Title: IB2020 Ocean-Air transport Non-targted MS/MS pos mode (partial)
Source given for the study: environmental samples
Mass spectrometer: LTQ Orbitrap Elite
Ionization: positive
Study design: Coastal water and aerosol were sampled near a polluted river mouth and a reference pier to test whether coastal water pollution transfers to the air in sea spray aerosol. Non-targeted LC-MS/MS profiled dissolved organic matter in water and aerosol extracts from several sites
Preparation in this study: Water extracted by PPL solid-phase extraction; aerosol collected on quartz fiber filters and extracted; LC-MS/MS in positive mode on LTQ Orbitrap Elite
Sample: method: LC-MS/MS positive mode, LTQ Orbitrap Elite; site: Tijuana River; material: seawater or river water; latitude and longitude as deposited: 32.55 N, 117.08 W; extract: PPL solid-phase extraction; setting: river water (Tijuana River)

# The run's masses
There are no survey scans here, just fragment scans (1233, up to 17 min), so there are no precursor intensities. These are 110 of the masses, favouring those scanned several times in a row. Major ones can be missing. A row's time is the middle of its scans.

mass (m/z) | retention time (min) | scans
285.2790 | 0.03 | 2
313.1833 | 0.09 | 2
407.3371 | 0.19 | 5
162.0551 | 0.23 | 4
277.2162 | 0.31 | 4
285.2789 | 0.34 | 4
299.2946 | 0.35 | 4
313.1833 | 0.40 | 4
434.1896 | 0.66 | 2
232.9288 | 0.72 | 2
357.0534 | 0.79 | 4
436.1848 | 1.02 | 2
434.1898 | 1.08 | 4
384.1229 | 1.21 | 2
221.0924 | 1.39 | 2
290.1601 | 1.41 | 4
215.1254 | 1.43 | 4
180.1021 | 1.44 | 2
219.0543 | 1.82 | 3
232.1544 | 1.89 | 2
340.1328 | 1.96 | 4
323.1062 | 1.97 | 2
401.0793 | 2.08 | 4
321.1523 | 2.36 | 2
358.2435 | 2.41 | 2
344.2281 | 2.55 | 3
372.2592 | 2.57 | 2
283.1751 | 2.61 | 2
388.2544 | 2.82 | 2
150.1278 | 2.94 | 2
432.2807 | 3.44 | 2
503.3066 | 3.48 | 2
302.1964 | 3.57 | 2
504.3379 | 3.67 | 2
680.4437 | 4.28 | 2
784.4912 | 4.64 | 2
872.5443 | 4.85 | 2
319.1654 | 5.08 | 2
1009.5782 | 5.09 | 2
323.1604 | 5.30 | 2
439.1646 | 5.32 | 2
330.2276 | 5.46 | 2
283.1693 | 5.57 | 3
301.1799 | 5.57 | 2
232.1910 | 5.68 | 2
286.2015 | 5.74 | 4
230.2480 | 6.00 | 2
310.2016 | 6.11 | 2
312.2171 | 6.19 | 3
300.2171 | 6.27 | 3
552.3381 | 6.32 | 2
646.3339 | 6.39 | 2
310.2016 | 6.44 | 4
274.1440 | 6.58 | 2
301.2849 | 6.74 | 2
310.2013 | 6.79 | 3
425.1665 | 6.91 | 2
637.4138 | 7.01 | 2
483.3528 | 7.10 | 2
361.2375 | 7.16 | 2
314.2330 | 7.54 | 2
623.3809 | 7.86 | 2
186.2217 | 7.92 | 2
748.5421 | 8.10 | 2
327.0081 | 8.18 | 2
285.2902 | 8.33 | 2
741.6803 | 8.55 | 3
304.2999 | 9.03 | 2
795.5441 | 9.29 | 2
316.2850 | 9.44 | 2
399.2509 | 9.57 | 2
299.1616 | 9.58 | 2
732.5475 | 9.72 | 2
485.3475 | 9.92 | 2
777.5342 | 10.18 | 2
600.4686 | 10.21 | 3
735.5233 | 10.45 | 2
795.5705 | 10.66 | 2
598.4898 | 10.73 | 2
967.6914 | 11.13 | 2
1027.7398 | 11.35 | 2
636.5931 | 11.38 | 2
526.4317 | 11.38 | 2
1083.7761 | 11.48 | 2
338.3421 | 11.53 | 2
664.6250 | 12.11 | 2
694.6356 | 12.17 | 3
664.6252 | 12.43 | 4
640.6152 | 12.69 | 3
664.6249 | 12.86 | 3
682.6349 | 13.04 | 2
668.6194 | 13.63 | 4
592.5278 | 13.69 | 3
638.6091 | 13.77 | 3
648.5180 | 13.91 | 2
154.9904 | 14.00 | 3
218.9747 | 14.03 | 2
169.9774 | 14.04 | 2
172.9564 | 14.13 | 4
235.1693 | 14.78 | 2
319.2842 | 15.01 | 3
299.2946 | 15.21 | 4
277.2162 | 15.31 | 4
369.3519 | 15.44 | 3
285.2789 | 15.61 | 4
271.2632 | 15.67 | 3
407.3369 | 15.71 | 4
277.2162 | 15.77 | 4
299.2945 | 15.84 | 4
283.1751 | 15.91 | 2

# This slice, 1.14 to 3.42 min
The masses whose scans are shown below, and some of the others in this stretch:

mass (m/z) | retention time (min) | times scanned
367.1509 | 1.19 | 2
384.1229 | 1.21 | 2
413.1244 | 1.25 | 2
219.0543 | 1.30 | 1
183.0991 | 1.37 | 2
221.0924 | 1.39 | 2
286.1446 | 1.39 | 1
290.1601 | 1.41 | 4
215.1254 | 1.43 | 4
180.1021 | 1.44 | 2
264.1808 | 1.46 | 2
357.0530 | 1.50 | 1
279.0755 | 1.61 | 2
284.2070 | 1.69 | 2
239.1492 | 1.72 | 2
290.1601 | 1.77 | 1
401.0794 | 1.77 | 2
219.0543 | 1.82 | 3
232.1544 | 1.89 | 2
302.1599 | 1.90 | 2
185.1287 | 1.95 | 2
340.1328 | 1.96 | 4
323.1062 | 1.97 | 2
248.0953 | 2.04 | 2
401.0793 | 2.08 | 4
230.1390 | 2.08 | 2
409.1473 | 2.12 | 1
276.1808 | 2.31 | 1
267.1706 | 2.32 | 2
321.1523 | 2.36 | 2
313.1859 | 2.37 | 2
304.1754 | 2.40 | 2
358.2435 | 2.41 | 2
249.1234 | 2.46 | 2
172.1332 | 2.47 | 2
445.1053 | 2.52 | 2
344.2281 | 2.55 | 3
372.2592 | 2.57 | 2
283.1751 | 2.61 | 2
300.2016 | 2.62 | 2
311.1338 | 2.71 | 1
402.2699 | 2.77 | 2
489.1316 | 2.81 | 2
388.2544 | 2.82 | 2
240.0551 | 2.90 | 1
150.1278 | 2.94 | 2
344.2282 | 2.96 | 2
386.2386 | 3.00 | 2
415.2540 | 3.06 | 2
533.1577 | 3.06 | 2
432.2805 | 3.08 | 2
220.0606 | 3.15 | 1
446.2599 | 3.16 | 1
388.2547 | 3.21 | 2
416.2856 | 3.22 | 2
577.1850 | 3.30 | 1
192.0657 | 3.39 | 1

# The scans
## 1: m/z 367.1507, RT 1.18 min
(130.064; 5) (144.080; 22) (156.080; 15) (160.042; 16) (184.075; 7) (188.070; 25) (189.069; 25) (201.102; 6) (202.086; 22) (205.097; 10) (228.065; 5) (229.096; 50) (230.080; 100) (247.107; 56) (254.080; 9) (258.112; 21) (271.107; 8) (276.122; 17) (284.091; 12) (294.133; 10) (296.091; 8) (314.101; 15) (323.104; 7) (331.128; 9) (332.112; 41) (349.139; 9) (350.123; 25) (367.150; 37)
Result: [M+H]+ of C17H22N2O7; probably 1-beta-D-Glucopyranosyl-L-tryptophan, NC(Cc1cn(C2OC(CO)C(O)C(O)C2O)c2ccccc12)C(=O)O or a near isomer.
Peak assignments:
- 130.064 C9H8N+
- 144.080 C10H10N+
- 156.080 C11H10N+
- 184.075 C12H10NO+
- 188.070 C11H10NO2+
- 189.069 C15H9+
- 201.102 C12H13N2O+
- 202.086 C12H12NO2+
- 205.097 C11H13N2O2+
- 229.096 C13H13N2O2+
- 230.080 C13H12NO3+
- 247.107 C13H15N2O3+
- 254.080 C15H12NO3+
- 258.112 C15H16NO3+
- 271.107 C15H15N2O3+
- 276.122 C15H18NO4+ (loss of C2H5NO3)
- 284.091 C16H14NO4+
- 294.133 C15H20NO5+ (loss of C2H3NO2)
- 296.091 C17H14NO4+
- 314.101 C17H16NO5+ (loss of 2 H2O + NH3)
- 331.128 C17H19N2O5+ (loss of 2 H2O)
- 332.112 C17H18NO6+ (loss of H2O + NH3)
- 350.123 C17H20NO7+ (loss of NH3)
- 367.150 C17H23N2O7+ (precursor)

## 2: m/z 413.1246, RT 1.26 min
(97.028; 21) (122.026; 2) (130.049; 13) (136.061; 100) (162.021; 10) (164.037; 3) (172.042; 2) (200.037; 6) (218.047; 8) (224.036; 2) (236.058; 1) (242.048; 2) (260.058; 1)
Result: Likely formula C15H20N6O6S ([M+H]+, ion C15H21N6O6S+). Likely class: 5'-deoxyribonucleosides.
Peak assignments:
- 97.028 C5H5O2+
- 130.049 C5H8NO3+
- 136.061 C5H6N5+
- 162.021 C5H8NO3S+
- 200.037 C8H10NO3S+
- 218.047 C8H12NO4S+
Possible structures for C15H20N6O6S [M+H]+ (probability):
- CC(=O)NC(CSCC1OC(n2cnc3c(N)ncnc32)C(O)C1O)C(=O)O (in silico) 22%
- not listed 78%

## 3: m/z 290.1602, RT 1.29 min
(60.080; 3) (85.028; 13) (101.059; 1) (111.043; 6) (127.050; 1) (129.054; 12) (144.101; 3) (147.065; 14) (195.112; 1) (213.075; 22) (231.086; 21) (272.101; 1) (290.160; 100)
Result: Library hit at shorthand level: CAR 6:1;O2 | C13H23NO6 | [M+H]+.
Peak assignments:
- 60.080 C3H10N+
- 85.028 C4H5O2+
- 111.043 C6H7O2+
- 129.054 C6H9O3+
- 144.101 C7H14NO2+
- 213.075 C10H13O5+
- 231.086 C10H15O6+ (loss of C3H9N)
- 290.160 C13H24NO6+ (precursor)

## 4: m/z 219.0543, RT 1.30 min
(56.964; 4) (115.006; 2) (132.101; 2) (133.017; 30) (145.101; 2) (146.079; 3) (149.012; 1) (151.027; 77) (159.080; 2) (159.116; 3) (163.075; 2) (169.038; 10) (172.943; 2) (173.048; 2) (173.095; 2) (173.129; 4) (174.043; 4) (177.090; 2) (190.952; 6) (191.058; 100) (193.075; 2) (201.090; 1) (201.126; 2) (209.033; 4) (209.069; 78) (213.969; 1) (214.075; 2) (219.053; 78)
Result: Reads as calcium adduct ion (CaC7H15O5+).

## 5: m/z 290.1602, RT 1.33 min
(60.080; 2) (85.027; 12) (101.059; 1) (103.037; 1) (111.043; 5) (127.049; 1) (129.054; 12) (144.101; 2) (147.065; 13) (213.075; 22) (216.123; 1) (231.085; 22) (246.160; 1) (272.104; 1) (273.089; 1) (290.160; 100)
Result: Lipid: CAR 6:1;O2 (C13H23NO6, [M+H]+).
Peak assignments:
- 60.080 C3H10N+
- 101.059 C5H9O2+
- 111.043 C6H7O2+
- 129.054 C6H9O3+
- 144.101 C7H14NO2+
- 147.065 C6H11O4+
- 213.075 C10H13O5+
- 231.085 C10H15O6+ (loss of C3H9N)
- 290.160 C13H24NO6+ (precursor)

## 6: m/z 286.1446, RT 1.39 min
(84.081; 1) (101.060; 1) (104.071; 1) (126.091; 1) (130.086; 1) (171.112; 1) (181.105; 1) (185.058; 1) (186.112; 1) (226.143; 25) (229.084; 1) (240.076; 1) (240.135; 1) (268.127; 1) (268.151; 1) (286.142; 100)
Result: Ranked ion formulas (unconfirmed): C17H20NO3+, score 0.81. The first would be C17H19NO3 as [M+H]+.

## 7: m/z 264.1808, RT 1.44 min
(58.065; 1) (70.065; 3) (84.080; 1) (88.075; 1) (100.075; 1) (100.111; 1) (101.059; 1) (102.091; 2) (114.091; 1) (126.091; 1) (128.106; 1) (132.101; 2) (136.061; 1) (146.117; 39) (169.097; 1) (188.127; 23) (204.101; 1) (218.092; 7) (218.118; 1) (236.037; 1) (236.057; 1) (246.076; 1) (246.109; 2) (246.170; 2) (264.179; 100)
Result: Tentative composition C12H26NO5+.
Peak assignments:
- 70.065 C4H8N+
- 102.091 C5H12NO+
- 132.101 C6H14NO2+
- 146.117 C7H16NO2+
- 188.127 C9H18NO3+ (loss of C3H8O2)
- 246.170 C12H24NO4+ (loss of H2O)
- 264.179 C12H26NO5+ (precursor)

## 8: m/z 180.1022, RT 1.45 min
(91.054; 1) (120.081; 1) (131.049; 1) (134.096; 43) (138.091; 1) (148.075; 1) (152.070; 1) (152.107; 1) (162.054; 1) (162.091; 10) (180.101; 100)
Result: Likely formula C10H13NO2 ([M+H]+, ion C10H14NO2+).
Peak assignments:
- 134.096 C9H12N+ (loss of CH2O2)
- 162.091 C10H12NO+ (loss of H2O)
- 180.101 C10H14NO2+ (precursor)
Possible structures for C10H13NO2 [M+H]+ (probability):
- N-Methylphenylalanine, CNC(Cc1ccccc1)C(=O)O 6%
- fusaric acid, CCCCc1ccc(C(=O)O)nc1 4%
- not listed 90%

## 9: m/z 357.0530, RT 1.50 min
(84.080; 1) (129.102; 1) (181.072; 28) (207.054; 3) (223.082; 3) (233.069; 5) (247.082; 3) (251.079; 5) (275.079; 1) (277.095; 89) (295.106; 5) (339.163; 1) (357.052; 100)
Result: Neutral losses: SO3 to 277.095.

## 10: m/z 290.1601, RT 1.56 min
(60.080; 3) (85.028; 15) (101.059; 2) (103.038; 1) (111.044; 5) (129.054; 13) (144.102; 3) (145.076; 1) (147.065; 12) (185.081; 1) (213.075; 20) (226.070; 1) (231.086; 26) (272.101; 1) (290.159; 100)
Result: C13H23NO6, seen as [M+H]+: CAR 6:1;O2.
Peak assignments:
- 60.080 C3H10N+
- 85.028 C4H5O2+
- 111.044 C6H7O2+
- 129.054 C6H9O3+
- 144.102 C7H14NO2+
- 213.075 C10H13O5+
- 231.086 C10H15O6+ (loss of C3H9N)
- 290.159 C13H24NO6+ (precursor)

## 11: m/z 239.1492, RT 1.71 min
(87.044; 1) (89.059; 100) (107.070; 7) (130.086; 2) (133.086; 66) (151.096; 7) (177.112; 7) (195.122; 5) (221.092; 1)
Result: Ion formula C10H23O6+; adduct and structure open. Likely class: Organooxygen compounds. Possibly formed in the source.
Peak assignments:
- 89.059 C4H9O2+
- 107.070 C4H11O3+
- 133.086 C6H13O3+
- 151.096 C6H15O4+ (loss of C4H8O2)
- 177.112 C8H17O4+ (loss of C2H6O2)
- 195.122 C8H19O5+ (loss of C2H4O)

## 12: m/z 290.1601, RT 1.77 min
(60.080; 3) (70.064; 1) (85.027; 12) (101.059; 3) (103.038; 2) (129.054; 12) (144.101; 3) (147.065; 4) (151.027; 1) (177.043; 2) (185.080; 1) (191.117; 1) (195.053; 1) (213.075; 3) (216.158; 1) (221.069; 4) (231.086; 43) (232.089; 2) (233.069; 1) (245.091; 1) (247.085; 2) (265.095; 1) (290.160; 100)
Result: Ion formula C13H24NO6+; adduct and structure open.
Peak assignments:
- 60.080 C3H10N+
- 101.059 C5H9O2+
- 103.038 C4H7O3+
- 129.054 C6H9O3+
- 144.101 C7H14NO2+
- 147.065 C6H11O4+
- 213.075 C10H13O5+
- 231.086 C10H15O6+ (loss of C3H9N)
- 290.160 C13H24NO6+ (precursor)

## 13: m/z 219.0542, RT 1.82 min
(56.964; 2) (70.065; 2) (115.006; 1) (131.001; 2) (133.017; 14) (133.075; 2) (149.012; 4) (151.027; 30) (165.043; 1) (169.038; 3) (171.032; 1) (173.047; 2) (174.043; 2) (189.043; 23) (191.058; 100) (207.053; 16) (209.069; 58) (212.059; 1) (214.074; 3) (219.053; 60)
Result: Reads as calcium adduct ion (CaC7H15O5+).

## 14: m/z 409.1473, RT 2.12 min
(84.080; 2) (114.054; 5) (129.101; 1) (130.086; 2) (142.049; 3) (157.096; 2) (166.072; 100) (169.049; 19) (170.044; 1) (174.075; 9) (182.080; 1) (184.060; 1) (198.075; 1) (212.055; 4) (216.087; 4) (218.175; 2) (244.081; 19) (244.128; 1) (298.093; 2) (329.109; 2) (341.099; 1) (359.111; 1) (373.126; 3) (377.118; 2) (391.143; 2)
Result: Ranked ion formulas (unconfirmed): C16H21N6O7+, score 0.13. By mass alone: 174.075 C7H12NO4+, 169.049 C8H9O4+, 166.072 C6H8N5O+, 114.054 C5H8NO2+.

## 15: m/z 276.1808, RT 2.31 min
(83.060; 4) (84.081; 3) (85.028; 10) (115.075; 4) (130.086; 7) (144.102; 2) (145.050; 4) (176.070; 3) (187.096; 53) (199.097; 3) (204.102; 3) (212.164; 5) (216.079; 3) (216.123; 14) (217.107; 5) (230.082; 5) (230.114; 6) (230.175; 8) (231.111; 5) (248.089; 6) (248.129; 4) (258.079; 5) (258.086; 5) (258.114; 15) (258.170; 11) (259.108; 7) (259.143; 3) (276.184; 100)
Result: Likely formula C13H25NO5 ([M+H]+, ion C13H26NO5+).
Peak assignments:
- 84.081 C5H10N+
- 85.028 C4H5O2+
- 115.075 C6H11O2+
- 130.086 C6H12NO2+
- 144.102 C7H14NO2+
- 145.050 C6H9O4+
- 187.096 C9H15O4+ (loss of C4H11NO)
- 212.164 C12H22NO2+ (loss of CH2O2 + H2O)
- 216.123 C10H18NO4+ (loss of C3H8O)
- 217.107 C10H17O5+ (loss of C3H9N)
- 230.175 C12H24NO3+ (loss of CH2O2)
- 258.170 C13H24NO4+ (loss of H2O)

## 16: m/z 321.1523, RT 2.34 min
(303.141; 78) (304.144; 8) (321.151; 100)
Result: Tentative composition C17H22NO5+. What was isolated is the M+1 isotope of that ion.

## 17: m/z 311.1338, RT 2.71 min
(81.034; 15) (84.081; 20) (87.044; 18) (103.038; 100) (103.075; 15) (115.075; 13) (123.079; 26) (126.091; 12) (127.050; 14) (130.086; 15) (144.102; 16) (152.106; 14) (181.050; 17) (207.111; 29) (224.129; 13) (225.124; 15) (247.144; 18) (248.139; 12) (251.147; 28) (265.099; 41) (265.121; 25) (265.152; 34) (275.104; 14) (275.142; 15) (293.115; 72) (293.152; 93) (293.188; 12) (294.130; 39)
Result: By mass alone: 152.106 C9H14NO+, 130.086 C6H12NO2+, 115.075 C6H11O2+, 103.075 C5H11O2+, 103.038 C4H7O3+, 87.044 C4H7O2+, 84.081 C5H10N+. Possible markers: 84.081 (lysine or pipecolate immonium).

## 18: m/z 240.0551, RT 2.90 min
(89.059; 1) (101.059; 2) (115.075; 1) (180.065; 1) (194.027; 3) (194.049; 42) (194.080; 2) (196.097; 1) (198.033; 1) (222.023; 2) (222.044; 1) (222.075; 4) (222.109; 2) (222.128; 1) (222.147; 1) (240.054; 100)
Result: Neutral losses: CH2O2 to 194.049.

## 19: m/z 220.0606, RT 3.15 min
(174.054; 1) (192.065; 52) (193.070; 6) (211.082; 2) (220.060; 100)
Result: Tentatively 4-hydroxy-8-methoxyquinoline-2-carboxylic acid, COc1cccc2c(O)cc(C(=O)O)nc12 (C11H9NO4, [M+H]+). Likely class: Quinolines and derivatives.
Peak assignments:
- 192.065 C10H10NO3+ (loss of CO)
- 220.060 C11H10NO4+ (precursor)
Possible structures for C11H9NO4 [M+H]+ (probability):
- 4-hydroxy-8-methoxyquinoline-2-carboxylic acid, COc1cccc2c(O)cc(C(=O)O)nc12 55%
- not listed 45%

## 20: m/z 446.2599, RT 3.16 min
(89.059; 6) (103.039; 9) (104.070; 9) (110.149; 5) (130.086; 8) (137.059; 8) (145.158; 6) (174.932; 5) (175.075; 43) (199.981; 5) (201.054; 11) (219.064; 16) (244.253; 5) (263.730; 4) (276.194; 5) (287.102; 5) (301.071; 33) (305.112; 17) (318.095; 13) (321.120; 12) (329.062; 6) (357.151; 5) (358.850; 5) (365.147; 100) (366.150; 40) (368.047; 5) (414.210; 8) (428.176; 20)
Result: By mass alone: 145.158 C9H21O+, 137.059 C8H9O2+, 130.086 C6H12NO2+, 104.070 C4H10NO2+, 103.039 C4H7O3+, 89.059 C4H9O2+.

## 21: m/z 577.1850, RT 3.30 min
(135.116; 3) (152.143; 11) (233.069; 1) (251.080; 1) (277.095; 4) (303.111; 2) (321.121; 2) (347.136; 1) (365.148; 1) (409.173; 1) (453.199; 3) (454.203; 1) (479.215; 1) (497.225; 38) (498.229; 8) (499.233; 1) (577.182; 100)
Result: Ranked ion formulas (unconfirmed): C27H33N2O10S+, score 0.19. Neutral losses: SO3 to 497.225. By mass alone: 152.143 C10H18N+, 135.116 C10H15+.

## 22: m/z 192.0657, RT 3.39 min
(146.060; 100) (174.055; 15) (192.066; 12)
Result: Tentatively (2-oxo-2,3-dihydro-1H-indol-3-yl)acetic acid, O=C(O)CC1C(O)=Nc2ccccc21 (C10H9NO3, [M+H]+). Likely class: Indoles and derivatives.
Peak assignments:
- 146.060 C9H8NO+ (loss of CH2O2)
- 174.055 C10H8NO2+ (loss of H2O)
- 192.066 C10H10NO3+ (precursor)
Possible structures for C10H9NO3 [M+H]+ (probability):
- (2-oxo-2,3-dihydro-1H-indol-3-yl)acetic acid, O=C(O)CC1C(O)=Nc2ccccc21 52%
- 5-hydroxyindole-3-acetic acid, O=C(O)Cc1c[nH]c2ccc(O)cc12 3%
- not listed 45%

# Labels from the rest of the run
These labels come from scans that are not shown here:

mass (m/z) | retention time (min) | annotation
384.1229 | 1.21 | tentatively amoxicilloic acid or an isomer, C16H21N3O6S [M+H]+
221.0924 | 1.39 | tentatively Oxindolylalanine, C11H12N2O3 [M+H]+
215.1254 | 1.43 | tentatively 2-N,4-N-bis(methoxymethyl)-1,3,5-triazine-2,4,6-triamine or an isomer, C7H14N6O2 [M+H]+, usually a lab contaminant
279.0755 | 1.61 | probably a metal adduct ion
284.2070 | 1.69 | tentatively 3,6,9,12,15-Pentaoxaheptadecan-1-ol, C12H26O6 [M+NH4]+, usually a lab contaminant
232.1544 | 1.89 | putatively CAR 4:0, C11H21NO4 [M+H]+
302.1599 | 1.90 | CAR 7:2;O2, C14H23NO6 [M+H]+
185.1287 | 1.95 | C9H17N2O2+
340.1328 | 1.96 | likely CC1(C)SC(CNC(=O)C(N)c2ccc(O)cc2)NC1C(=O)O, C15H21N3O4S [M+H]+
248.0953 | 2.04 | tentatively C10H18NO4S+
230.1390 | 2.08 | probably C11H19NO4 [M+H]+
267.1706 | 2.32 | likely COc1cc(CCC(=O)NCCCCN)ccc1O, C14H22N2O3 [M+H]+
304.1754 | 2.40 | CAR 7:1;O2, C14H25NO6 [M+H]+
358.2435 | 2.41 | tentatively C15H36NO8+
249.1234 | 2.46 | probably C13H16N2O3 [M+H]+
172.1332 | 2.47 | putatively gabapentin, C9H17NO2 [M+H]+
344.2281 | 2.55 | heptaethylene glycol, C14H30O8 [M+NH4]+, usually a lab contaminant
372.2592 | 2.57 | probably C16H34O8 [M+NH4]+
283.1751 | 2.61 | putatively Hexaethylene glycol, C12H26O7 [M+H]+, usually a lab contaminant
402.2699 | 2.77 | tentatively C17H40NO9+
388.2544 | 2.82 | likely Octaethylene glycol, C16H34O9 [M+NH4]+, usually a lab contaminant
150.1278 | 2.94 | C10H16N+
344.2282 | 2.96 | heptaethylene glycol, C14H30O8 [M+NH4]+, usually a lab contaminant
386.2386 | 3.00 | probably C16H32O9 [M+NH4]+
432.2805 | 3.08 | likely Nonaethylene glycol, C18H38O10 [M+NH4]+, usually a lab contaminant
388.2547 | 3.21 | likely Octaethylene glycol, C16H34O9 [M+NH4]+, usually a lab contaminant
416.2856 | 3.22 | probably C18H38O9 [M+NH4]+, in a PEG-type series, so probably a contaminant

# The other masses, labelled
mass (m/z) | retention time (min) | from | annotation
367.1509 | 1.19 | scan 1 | likely 1-beta-D-Glucopyranosyl-L-tryptophan or an isomer, C17H22N2O7 [M+H]+
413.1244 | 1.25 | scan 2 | probably C15H20N6O6S [M+H]+
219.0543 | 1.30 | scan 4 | probably a calcium adduct ion
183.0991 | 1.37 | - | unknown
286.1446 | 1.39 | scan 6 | unknown
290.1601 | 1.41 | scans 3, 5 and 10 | putatively CAR 6:1;O2, C13H23NO6 [M+H]+
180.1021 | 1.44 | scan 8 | probably C10H13NO2 [M+H]+
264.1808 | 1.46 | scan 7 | tentatively C12H26NO5+
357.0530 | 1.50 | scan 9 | unknown
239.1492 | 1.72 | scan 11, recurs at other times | C10H23O6+ (perhaps background, or a peak's tail)
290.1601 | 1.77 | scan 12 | C13H24NO6+
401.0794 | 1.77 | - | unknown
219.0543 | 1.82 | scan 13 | probably a calcium adduct ion
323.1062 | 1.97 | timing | probably [M+H-NH3]+ of the molecule that gives 340.1328 (likely CC1(C)SC(CNC(=O)C(N)c2ccc(O)cc2)NC1C(=O)O)
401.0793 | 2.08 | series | probably an ethoxylated polymer, in a series with steps of C2H4O
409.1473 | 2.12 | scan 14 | unknown
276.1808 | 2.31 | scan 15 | probably C13H25NO5 [M+H]+
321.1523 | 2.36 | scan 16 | perhaps an isotope peak of C17H22NO5+
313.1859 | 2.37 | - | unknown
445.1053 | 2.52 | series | probably an ethoxylated polymer, in a series with steps of C2H4O
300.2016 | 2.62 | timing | probably [M+NH4]+ of the molecule that gives 283.1751 (putatively Hexaethylene glycol), usually a lab contaminant
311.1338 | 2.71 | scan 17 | unknown
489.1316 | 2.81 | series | probably an ethoxylated polymer, in a series with steps of C2H4O
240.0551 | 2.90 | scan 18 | unknown
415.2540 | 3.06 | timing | probably [M+H]+ of the molecule that gives 432.2805 (likely Nonaethylene glycol), usually a lab contaminant
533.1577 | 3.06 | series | probably an ethoxylated polymer, in a series with steps of C2H4O
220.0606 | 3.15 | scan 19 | tentatively 4-hydroxy-8-methoxyquinoline-2-carboxylic acid, C11H9NO4 [M+H]+
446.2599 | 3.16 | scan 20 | unknown
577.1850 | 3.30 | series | probably an ethoxylated polymer, in a series with steps of C2H4O
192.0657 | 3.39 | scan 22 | tentatively (2-oxo-2,3-dihydro-1H-indol-3-yl)acetic acid, C10H9NO3 [M+H]+

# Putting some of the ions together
- At 1.96 min, 2 masses probably come from one molecule, likely CC1(C)SC(CNC(=O)C(N)c2ccc(O)cc2)NC1C(=O)O (C15H21N3O4S): 340.1328 [M+H]+ and 323.1062 [M+H-NH3]+.
- At 2.61 min, 2 masses probably come from one molecule, putatively Hexaethylene glycol (C12H26O7), usually a lab contaminant: 283.1751 [M+H]+ and 300.2016 [M+NH4]+.
- At 3.08 min, 2 masses probably come from one molecule, likely Nonaethylene glycol (C18H38O10), usually a lab contaminant: 432.2805 [M+NH4]+ and 415.2540 [M+H]+.